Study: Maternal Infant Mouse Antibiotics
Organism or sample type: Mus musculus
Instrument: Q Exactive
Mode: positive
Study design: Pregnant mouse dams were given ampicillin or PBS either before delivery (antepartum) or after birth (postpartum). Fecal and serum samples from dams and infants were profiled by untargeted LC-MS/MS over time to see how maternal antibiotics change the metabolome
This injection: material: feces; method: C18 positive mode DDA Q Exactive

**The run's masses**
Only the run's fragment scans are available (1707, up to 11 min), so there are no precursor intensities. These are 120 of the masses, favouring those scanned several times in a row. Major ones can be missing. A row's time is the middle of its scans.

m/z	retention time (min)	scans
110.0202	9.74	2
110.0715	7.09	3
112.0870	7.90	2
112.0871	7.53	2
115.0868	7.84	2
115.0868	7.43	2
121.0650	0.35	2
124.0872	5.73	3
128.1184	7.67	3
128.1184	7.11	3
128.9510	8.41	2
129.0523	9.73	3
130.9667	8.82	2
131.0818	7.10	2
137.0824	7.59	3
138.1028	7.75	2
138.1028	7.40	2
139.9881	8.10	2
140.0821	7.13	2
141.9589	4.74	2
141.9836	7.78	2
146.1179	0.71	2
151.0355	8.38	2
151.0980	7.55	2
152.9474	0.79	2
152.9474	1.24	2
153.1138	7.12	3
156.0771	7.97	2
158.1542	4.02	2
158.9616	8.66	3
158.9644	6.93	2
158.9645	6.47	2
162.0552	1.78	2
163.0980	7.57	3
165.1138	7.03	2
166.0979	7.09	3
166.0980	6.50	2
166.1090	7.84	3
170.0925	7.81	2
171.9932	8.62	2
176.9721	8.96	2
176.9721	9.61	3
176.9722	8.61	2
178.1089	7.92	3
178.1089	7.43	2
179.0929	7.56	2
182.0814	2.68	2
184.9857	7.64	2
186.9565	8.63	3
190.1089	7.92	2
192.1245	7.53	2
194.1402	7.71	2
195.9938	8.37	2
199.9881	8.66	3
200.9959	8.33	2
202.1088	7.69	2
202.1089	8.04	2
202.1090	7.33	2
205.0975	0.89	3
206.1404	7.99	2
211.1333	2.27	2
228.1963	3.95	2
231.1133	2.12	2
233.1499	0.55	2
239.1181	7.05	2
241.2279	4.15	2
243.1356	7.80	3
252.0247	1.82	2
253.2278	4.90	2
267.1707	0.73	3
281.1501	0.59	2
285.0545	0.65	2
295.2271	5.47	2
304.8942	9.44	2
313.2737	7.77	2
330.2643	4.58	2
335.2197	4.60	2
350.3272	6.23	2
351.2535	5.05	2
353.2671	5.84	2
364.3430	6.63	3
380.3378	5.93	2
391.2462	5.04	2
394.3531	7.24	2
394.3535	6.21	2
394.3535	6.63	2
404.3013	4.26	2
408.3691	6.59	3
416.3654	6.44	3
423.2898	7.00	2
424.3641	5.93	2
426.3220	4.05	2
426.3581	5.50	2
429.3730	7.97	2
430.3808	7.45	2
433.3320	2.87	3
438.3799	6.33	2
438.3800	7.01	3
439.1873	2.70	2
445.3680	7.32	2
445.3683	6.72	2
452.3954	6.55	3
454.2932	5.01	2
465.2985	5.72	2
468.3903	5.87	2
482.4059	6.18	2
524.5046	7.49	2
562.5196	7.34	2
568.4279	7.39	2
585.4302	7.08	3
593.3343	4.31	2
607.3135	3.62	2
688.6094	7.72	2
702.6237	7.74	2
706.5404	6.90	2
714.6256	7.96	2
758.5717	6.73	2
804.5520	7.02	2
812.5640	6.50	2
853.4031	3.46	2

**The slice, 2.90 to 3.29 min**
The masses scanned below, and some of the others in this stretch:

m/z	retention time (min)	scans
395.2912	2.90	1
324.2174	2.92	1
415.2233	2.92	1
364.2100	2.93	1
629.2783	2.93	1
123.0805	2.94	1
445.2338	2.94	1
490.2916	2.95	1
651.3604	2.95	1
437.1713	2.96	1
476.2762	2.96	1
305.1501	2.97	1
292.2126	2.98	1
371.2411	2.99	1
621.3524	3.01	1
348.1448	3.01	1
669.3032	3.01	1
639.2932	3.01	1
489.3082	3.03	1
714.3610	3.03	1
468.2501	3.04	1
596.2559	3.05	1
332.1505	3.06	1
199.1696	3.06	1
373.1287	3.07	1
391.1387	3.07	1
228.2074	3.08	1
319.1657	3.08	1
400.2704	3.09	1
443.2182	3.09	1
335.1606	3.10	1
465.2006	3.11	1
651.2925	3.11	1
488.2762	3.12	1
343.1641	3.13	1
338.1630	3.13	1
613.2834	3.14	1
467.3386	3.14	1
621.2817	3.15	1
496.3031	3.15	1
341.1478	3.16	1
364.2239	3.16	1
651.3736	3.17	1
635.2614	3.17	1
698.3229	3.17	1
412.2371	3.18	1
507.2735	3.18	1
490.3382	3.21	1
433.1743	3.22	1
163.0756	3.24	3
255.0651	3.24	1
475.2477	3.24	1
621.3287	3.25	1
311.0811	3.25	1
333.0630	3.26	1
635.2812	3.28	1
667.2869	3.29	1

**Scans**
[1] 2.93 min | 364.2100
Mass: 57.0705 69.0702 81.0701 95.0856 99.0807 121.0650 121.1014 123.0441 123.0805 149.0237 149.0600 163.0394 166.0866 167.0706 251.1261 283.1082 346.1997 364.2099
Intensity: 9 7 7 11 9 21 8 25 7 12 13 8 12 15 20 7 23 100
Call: Likely formula C18H31NO5 ([M+Na]+, ion C18H31NNaO5+). A better scan would help confirm this. Confidence 0.92.
Peak assignments: 57.0705: C4H9+; 69.0702: C5H9+; 81.0701: C6H9+; 95.0856: C7H11+; 99.0807: C6H11O+; 121.0650: C8H9O+; 121.1014: C9H13+; 123.0441: C7H7O2+; 123.0805: C8H11O+; 149.0237: C8H5O3+; 149.0600: C9H9O2+; 163.0394: C9H7O3+; 166.0866: C9H12NO2+; 167.0706: C9H11O3+; 251.1261: C12H20NaO4+; 346.1997: C18H29NNaO4+ (H2O lost); 364.2099: C18H31NNaO5+ (precursor)

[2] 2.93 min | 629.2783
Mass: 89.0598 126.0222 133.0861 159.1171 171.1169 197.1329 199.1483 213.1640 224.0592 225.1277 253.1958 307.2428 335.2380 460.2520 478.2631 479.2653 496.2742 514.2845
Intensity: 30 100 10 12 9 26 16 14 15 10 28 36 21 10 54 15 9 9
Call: Likely formula C26H45NO11S2 ([M+NH4]+, ion C26H49N2O11S2+). Confidence 0.84. Likely class: Steroids and steroid derivatives.
Peak assignments: 89.0598: C4H9O2+; 126.0222: C2H8NO3S+; 133.0861: C6H13O3+; 159.1171: C12H15+; 171.1169: C13H15+; 197.1329: C15H17+; 199.1483: C15H19+; 213.1640: C16H21+; 224.0592: C7H14NO5S+; 253.1958: C19H25+

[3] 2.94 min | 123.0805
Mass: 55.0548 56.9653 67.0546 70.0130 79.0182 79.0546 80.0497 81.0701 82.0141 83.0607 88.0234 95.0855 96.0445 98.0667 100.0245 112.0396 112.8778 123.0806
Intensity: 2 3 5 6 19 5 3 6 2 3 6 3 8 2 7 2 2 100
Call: Likely formula C8H10O ([M+H]+, ion C8H11O+).

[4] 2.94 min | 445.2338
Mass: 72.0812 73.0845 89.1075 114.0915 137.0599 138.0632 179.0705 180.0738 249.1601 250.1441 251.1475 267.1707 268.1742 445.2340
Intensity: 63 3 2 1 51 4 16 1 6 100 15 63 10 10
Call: Tentatively JBIR-94, COc1cc(CCC(=O)NCCCCNC(=O)CCc2ccc(O)c(OC)c2)ccc1O (C24H32N2O6, [M+H]+). Confidence 0.70. Likely class: Phenols.
Peak assignments: 72.0812: C4H10N+; 137.0599: C8H9O2+; 179.0705: C10H11O3+; 249.1601: C14H21N2O2+; 250.1441: C14H20NO3+; 267.1707: C14H23N2O3+; 445.2340: C24H33N2O6+ (precursor)
Ranked candidates for C24H32N2O6 [M+H]+: JBIR-94, COc1cc(CCC(=O)NCCCCNC(=O)CCc2ccc(O)c(OC)c2)ccc1O: 0.70; not listed: 0.30

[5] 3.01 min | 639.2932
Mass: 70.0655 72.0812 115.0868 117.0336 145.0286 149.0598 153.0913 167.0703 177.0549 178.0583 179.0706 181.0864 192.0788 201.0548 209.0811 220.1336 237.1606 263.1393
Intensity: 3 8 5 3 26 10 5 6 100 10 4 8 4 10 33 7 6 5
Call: Fragments with one fitting formula: 115.0868 C5H11N2O+, 72.0812 C4H10N+.

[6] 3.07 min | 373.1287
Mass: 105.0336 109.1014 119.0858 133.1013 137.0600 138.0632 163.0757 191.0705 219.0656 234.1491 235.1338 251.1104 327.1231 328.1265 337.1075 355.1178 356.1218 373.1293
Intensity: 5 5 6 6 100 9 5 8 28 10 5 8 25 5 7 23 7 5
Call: The ion is C20H21O7+. Confidence 0.96.
Peak assignments: 105.0336: C7H5O+; 109.1014: C8H13+; 119.0858: C9H11+; 133.1013: C10H13+; 137.0600: C8H9O2+; 163.0757: C10H11O2+; 191.0705: C11H11O3+; 219.0656: C12H11O4+; 327.1231: C19H19O5+ (CH2O2 lost); 337.1075: C20H17O5+ (2 H2O lost); 355.1178: C20H19O6+ (H2O lost); 373.1293: C20H21O7+ (precursor)

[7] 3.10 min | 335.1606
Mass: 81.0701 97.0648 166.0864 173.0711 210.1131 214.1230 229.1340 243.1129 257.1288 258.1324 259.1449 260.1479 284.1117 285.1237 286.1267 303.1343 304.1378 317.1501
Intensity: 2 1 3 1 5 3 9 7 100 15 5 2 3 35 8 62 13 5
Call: Likely formula C17H22N2O5 ([M+H]+, ion C17H23N2O5+). Confidence 0.99.
Peak assignments: 210.1131: C11H16NO3+; 229.1340: C14H17N2O+; 243.1129: C14H15N2O2+ (C3H8O3 lost); 257.1288: C15H17N2O2+ (C2H6O3 lost); 259.1449: C15H19N2O2+ (C2H4O3 lost); 285.1237: C16H17N2O3+; 303.1343: C16H19N2O4+ (CH4O lost); 317.1501: C17H21N2O4+ (H2O lost)

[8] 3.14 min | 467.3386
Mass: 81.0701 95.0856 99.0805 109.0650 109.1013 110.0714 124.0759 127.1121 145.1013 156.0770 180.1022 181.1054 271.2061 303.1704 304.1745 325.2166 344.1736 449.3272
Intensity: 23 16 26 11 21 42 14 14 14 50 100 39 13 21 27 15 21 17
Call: Ranked ion formulas (unconfirmed): C28H43N4O2+ 0.83. The first would be C28H42N4O2 as [M+H]+. Under C28H43N4O2+: peaks explained: 449.3272 C28H41N4O+, 325.2166 C22H29O2+, 271.2061 C19H27O+, 180.1022 C10H14NO2+, 156.0770 C6H10N3O2+, 145.1013 C11H13+, 127.1121 C8H15O+, 124.0759 C7H10NO+, 110.0714 C5H8N3+, 109.1013 C8H13+, 109.0650 C7H9O+, 99.0805 C6H11O+, 95.0856 C7H11+, 81.0701 C6H9+. Neutral losses: H2O to 449.3272.

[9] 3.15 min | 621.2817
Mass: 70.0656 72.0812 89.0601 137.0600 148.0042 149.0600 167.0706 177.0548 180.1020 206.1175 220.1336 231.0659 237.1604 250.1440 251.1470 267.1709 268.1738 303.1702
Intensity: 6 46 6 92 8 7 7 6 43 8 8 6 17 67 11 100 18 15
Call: Fragments with one fitting formula: 167.0706 C9H11O3+, 137.0600 C8H9O2+, 89.0601 C4H9O2+, 72.0812 C4H10N+, 70.0656 C4H8N+.

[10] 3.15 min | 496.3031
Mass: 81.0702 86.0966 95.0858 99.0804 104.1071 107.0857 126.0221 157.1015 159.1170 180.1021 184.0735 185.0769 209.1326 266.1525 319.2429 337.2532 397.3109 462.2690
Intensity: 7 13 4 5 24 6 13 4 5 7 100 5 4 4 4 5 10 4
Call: Likely formula C23H46NO8P ([M+H]+, ion C23H47NO8P+). Confidence 0.93. Likely class: Glycerophospholipids.
Peak assignments: 81.0702: C6H9+; 86.0966: C5H12N+; 99.0804: C6H11O+; 104.1071: C5H14NO+; 107.0857: C8H11+; 159.1170: C12H15+; 180.1021: C10H14NO2+; 184.0735: C5H15NO4P+; 209.1326: C16H17+; 266.1525: C11H25NO4P+

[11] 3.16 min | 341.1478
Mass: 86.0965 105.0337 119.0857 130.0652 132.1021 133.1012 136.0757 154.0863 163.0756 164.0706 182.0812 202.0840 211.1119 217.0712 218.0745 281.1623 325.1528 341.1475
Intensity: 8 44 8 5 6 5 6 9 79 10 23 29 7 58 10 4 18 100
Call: Best ion formula, uncertain: C17H22N2NaO4+. This ion alone may not settle the call. Confidence 0.88.
Peak assignments: 86.0965: C5H12N+; 105.0337: C7H5O+; 119.0857: C9H11+; 130.0652: C9H8N+; 132.1021: C6H14NO2+; 133.1012: C10H13+; 136.0757: C8H10NO+; 154.0863: C8H12NO2+; 163.0756: C10H11O2+; 164.0706: C9H10NO2+; 182.0812: C9H12NO3+; 202.0840: C10H13NNaO2+; 211.1119: C15H15O+; 217.0712: C10H12NNaO3+•; 341.1475: C17H22N2NaO4+ (precursor)

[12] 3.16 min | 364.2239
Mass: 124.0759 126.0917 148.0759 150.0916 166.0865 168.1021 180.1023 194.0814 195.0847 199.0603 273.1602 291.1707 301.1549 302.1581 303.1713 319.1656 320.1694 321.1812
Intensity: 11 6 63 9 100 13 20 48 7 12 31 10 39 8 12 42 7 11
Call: Ranked ion formulas (unconfirmed): C19H30N3O4+ 0.61. The first would be C19H29N3O4 as [M+H]+. Under C19H30N3O4+: assigned product ions: 321.1812 C17H25N2O4+, 319.1656 C17H23N2O4+, 303.1713 C17H23N2O3+, 301.1549 C17H21N2O3+, 291.1707 C16H23N2O3+, 273.1602 C16H21N2O2+, 194.0814 C10H12NO3+, 180.1023 C10H14NO2+, 168.1021 C9H14NO2+, 166.0865 C9H12NO2+, 150.0916 C9H12NO+, 148.0759 C9H10NO+, 126.0917 C7H12NO+, 124.0759 C7H10NO+. Neutral losses: C2H7N to 319.1656, C3H9NO2 to 273.1602.

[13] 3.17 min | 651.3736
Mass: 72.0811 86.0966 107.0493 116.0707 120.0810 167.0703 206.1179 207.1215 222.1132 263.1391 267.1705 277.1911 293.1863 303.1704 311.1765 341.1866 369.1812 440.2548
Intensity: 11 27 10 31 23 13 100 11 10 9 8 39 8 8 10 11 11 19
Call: Fragments with one fitting formula: 120.0810 C8H10N+, 116.0707 C5H10NO2+, 107.0493 C7H7O+, 86.0966 C5H12N+, 72.0811 C4H10N+. Often a marker: 120.0810 (phenylalanine immonium), 86.0966 (leucine or isoleucine immonium); isomers are possible.

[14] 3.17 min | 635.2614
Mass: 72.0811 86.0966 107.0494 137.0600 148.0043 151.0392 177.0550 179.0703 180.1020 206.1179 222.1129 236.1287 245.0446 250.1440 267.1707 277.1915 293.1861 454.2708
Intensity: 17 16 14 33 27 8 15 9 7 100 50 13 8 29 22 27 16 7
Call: Ranked ion formulas (unconfirmed): C34H39N2O10+ 0.14. Fragments with one fitting formula: 137.0600 C8H9O2+, 107.0494 C7H7O+, 86.0966 C5H12N+, 72.0811 C4H10N+. Often a marker: 86.0966 (leucine or isoleucine immonium); isomers are possible.

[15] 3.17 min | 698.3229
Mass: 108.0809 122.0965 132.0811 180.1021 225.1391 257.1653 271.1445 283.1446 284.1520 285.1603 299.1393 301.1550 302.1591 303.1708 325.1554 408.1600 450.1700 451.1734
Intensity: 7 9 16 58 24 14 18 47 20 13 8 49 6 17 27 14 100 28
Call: Likely formula C35H47N5O8S ([M+H]+, ion C35H48N5O8S+). Confidence 0.84. Likely class: Tetrapyrroles and derivatives.
Peak assignments: 108.0809: C7H10N+; 122.0965: C8H12N+; 132.0811: C9H10N+; 180.1021: C10H14NO2+; 257.1653: C16H21N2O+; 303.1708: C17H23N2O3+; 408.1600: C19H26N3O5S+; 450.1700: C21H28N3O6S+

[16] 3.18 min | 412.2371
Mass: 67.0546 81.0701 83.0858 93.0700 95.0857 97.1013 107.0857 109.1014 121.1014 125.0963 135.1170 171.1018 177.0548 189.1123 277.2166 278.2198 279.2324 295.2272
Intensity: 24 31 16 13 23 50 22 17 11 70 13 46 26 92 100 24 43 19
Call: Best ion formula, uncertain: C18H38NO7S+. A better scan would help confirm this. Confidence 0.71.
Peak assignments: 67.0546: C5H7+; 81.0701: C6H9+; 83.0858: C6H11+; 93.0700: C7H9+; 95.0857: C7H11+; 97.1013: C7H13+; 107.0857: C8H11+; 109.1014: C8H13+; 121.1014: C9H13+; 125.0963: C8H13O+; 135.1170: C10H15+; 171.1018: C9H15O3+; 177.0548: C10H9O3+; 189.1123: C9H17O4+

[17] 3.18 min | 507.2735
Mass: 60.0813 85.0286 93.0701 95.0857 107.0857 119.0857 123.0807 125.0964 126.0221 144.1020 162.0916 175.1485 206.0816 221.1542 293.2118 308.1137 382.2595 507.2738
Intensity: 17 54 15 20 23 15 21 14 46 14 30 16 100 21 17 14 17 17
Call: Fragments with one fitting formula: 144.1020 C7H14NO2+, 125.0964 C8H13O+, 123.0807 C8H11O+, 119.0857 C9H11+, 107.0857 C8H11+, 95.0857 C7H11+, 93.0701 C7H9+, 85.0286 C4H5O2+, 60.0813 C3H10N+. Often a marker: 85.0286 (the acylcarnitine marker); isomers are possible.

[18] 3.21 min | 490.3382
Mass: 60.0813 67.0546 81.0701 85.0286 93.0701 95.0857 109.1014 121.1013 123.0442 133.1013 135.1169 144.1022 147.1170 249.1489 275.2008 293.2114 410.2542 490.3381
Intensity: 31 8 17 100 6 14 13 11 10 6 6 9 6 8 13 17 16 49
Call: Tentatively the lipid CAR 18:1;O4 (C25H47NO8, [M+H]+). Confidence 0.86.
Peak assignments: 60.0813: C3H10N+; 67.0546: C5H7+; 81.0701: C6H9+; 85.0286: C4H5O2+; 93.0701: C7H9+; 95.0857: C7H11+; 109.1014: C8H13+; 121.1013: C9H13+; 123.0442: C7H7O2+; 133.1013: C10H13+; 135.1169: C10H15+; 144.1022: C7H14NO2+; 147.1170: C11H15+; 249.1489: C15H21O3+; 410.2542: C22H36NO6+; 490.3381: C25H48NO8+ (precursor)

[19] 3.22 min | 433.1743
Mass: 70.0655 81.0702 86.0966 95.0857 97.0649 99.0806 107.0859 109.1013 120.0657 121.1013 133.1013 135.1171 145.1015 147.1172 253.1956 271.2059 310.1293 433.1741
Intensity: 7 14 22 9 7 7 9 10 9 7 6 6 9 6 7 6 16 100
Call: Tentatively COc1cc(C=CC(=O)NCCCCNC(=O)C=Cc2ccc(O)cc2)ccc1O (C23H26N2O5, [M+Na]+). Confidence 0.64. Likely class: Cinnamic acids and derivatives. This ion alone may not settle the call.
Peak assignments: 70.0655: C4H8N+; 81.0702: C6H9+; 86.0966: C5H12N+; 95.0857: C7H11+; 97.0649: C6H9O+; 99.0806: C6H11O+; 107.0859: C8H11+; 109.1013: C8H13+; 120.0657: C4H10NO3+; 121.1013: C9H13+; 133.1013: C10H13+; 135.1171: C10H15+; 145.1015: C11H13+; 147.1172: C11H15+; 253.1956: C19H25+; 310.1293: C16H19N2NaO3+•; 433.1741: C23H26N2NaO5+ (precursor)

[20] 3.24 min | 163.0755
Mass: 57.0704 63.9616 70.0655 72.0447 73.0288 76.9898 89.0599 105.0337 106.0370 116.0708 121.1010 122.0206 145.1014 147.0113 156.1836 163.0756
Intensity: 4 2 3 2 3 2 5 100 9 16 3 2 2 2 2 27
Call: The ion is C10H11O2+. A better scan would help confirm this. Confidence 0.95.
Peak assignments: 105.0337: C7H5O+ (C3H6O lost); 163.0756: C10H11O2+ (precursor)
Ranked candidates for C10H10O2 [M+H]+: Benzoylacetone, CC(=O)CC(=O)c1ccccc1: 0.35; Allyl benzoate, C=CCOC(=O)c1ccccc1: 0.16; not listed: 0.49

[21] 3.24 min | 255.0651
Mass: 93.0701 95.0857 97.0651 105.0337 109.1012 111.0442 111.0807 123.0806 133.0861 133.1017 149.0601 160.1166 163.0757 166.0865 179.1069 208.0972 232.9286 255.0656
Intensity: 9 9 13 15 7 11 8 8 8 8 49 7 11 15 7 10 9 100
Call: Best ion formula, uncertain: C15H11O4+. A better scan would help confirm this.

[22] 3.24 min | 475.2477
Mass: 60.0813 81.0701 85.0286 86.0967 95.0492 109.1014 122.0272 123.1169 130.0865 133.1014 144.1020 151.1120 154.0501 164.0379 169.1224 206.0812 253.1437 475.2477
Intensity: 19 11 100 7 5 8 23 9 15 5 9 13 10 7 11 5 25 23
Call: Likely formula C22H38N2O7S ([M+H]+, ion C22H39N2O7S+). Confidence 0.78.
Peak assignments: 60.0813: C3H10N+; 81.0701: C6H9+; 85.0286: C4H5O2+; 86.0967: C5H12N+; 95.0492: C6H7O+; 109.1014: C8H13+; 122.0272: C3H8NO2S+; 123.1169: C9H15+; 130.0865: C6H12NO2+; 133.1014: C10H13+; 144.1020: C7H14NO2+; 151.1120: C10H15O+; 154.0501: C7H8NO3+; 164.0379: C5H10NO3S+; 169.1224: C10H17O2+; 206.0812: C11H12NO3+; 253.1437: C14H21O4+; 475.2477: C22H39N2O7S+ (precursor)
Ranked candidates for C22H38N2O7S [M+H]+: CCCCCC=CC(CC(=O)OC(CC(=O)[O-])C[N+](C)(C)C)SCC(NC(C)=O)C(=O)O (in silico): 0.15; not listed: 0.85

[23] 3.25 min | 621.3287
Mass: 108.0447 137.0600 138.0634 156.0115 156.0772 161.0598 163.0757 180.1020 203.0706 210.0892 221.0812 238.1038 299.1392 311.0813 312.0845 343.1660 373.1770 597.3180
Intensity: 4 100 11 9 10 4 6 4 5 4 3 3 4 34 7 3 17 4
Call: Best ion formula, uncertain: C34H45N4O7+. A better scan would help confirm this. Confidence 0.73.
Peak assignments: 108.0447: C6H6NO+; 137.0600: C8H9O2+; 156.0772: C6H10N3O2+; 163.0757: C10H11O2+; 203.0706: C12H11O3+; 299.1392: C17H19N2O3+; 311.0813: C20H11N2O2+; 373.1770: C20H25N2O5+

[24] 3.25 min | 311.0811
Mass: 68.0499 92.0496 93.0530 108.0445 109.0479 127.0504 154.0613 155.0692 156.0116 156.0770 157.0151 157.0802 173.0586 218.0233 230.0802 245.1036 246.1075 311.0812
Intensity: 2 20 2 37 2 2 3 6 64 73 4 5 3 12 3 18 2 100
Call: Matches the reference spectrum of Sulfadimethoxine. Formula C12H14N4O4S, ion [M+H]+, structure COc1cc(NS(=O)(=O)c2ccc(N)cc2)nc(OC)n1. Alternative with the same formula: Sulfadoxine (COc1ncnc(NS(=O)(=O)c2ccc(N)cc2)c1OC). Class: Benzenoids / Benzene and substituted derivatives.
Peak assignments: 92.0496: C6H6N+; 108.0445: C6H6NO+; 127.0504: C5H7N2O2+; 154.0613: C6H8N3O2+; 156.0116: C6H6NO2S+; 156.0770: C6H10N3O2+; 218.0233: C6H8N3O4S+ (C6H7N lost); 245.1036: C12H13N4O2+ (H2O2S lost); 311.0812: C12H15N4O4S+ (precursor)

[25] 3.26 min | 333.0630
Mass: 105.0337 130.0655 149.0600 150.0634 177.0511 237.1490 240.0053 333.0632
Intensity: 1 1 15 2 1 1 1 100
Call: Appears at about the same time as scan 24, and the two masses fit one molecule, C12H14N4O4S, as [M+H]+ there and [M+Na]+ here. [M+Na]+ of C12H14N4O4S, probably Sulfadimethoxine, COc1cc(NS(=O)(=O)c2ccc(N)cc2)nc(OC)n1. Confidence 0.74. Likely class: Benzene and substituted derivatives. This ion alone may not settle the call.
Peak assignments: 105.0337: C7H5O+; 149.0600: C9H9O2+; 333.0632: C12H14N4NaO4S+ (precursor)

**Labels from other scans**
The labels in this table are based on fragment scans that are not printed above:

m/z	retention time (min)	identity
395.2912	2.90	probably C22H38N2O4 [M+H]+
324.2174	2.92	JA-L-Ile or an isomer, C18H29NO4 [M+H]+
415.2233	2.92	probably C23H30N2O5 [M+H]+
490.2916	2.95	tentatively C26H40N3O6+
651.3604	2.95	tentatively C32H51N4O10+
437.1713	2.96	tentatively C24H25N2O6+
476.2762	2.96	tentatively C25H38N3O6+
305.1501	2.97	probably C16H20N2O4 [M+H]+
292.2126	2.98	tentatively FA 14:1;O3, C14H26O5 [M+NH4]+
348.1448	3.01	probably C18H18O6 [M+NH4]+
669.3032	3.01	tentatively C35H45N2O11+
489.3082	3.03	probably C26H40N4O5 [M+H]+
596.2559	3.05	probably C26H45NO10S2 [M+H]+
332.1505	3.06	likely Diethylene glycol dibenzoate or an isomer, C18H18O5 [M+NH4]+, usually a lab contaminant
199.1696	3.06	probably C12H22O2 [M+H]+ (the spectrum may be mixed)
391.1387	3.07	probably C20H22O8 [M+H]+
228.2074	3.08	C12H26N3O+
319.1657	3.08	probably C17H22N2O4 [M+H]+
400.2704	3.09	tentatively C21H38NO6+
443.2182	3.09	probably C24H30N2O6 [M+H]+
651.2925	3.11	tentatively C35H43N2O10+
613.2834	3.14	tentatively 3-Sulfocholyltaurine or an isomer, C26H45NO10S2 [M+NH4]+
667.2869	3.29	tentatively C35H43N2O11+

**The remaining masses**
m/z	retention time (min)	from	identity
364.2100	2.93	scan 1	probably C18H31NO5 [M+Na]+
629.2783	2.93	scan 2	probably C26H45NO11S2 [M+NH4]+
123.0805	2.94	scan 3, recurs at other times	probably C8H10O [M+H]+ (perhaps background, or a peak's tail)
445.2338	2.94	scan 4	tentatively JBIR-94, C24H32N2O6 [M+H]+
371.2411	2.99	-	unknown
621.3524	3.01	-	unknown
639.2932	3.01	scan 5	unknown
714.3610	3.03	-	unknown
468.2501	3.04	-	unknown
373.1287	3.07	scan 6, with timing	probably [M+H-H2O]+ of the molecule that gives 391.1387 (C20H22O8)
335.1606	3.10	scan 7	probably C17H22N2O5 [M+H]+
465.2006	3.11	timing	probably [M+Na]+ of the molecule that gives 443.2182 (C24H30N2O6)
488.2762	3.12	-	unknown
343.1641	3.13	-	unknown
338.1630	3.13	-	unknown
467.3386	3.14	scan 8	unknown
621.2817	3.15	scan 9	unknown
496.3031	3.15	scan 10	probably C23H46NO8P [M+H]+
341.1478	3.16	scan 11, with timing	probably [M+Na]+ of the molecule that gives 319.1657 (C17H22N2O4)
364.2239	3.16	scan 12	unknown
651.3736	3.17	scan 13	unknown
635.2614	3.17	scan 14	unknown
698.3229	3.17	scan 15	probably C35H47N5O8S [M+H]+
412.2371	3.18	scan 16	tentatively C18H38NO7S+
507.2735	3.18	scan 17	unknown
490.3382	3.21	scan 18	tentatively CAR 18:1;O4, C25H47NO8 [M+H]+
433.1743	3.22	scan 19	tentatively COc1cc(C=CC(=O)NCCCCNC(=O)C=Cc2ccc(O)cc2)ccc1O, C23H26N2O5 [M+Na]+
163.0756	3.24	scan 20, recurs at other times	probably C10H11O2+ (perhaps background, or a peak's tail)
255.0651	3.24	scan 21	tentatively C15H11O4+
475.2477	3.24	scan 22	probably C22H38N2O7S [M+H]+
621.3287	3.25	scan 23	tentatively C34H45N4O7+
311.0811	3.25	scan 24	putatively Sulfadimethoxine or an isomer, C12H14N4O4S [M+H]+, often an added standard
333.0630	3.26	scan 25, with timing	probably [M+Na]+ of the molecule that gives 311.0811 (putatively Sulfadimethoxine or an isomer), often an added standard
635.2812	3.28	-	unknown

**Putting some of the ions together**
- At 3.07 min, 2 masses probably come from one molecule, C20H22O8: 391.1387 [M+H]+ and 373.1287 [M+H-H2O]+.
- At 3.08 min, 2 masses probably come from one molecule, C17H22N2O4: 319.1657 [M+H]+ and 341.1478 [M+Na]+.
- At 3.09 min, 2 masses probably come from one molecule, C24H30N2O6: 443.2182 [M+H]+ and 465.2006 [M+Na]+.
- At 3.25 min, 2 masses probably come from one molecule, putatively Sulfadimethoxine or an isomer (C12H14N4O4S), often an added standard: 311.0811 [M+H]+ and 333.0630 [M+Na]+.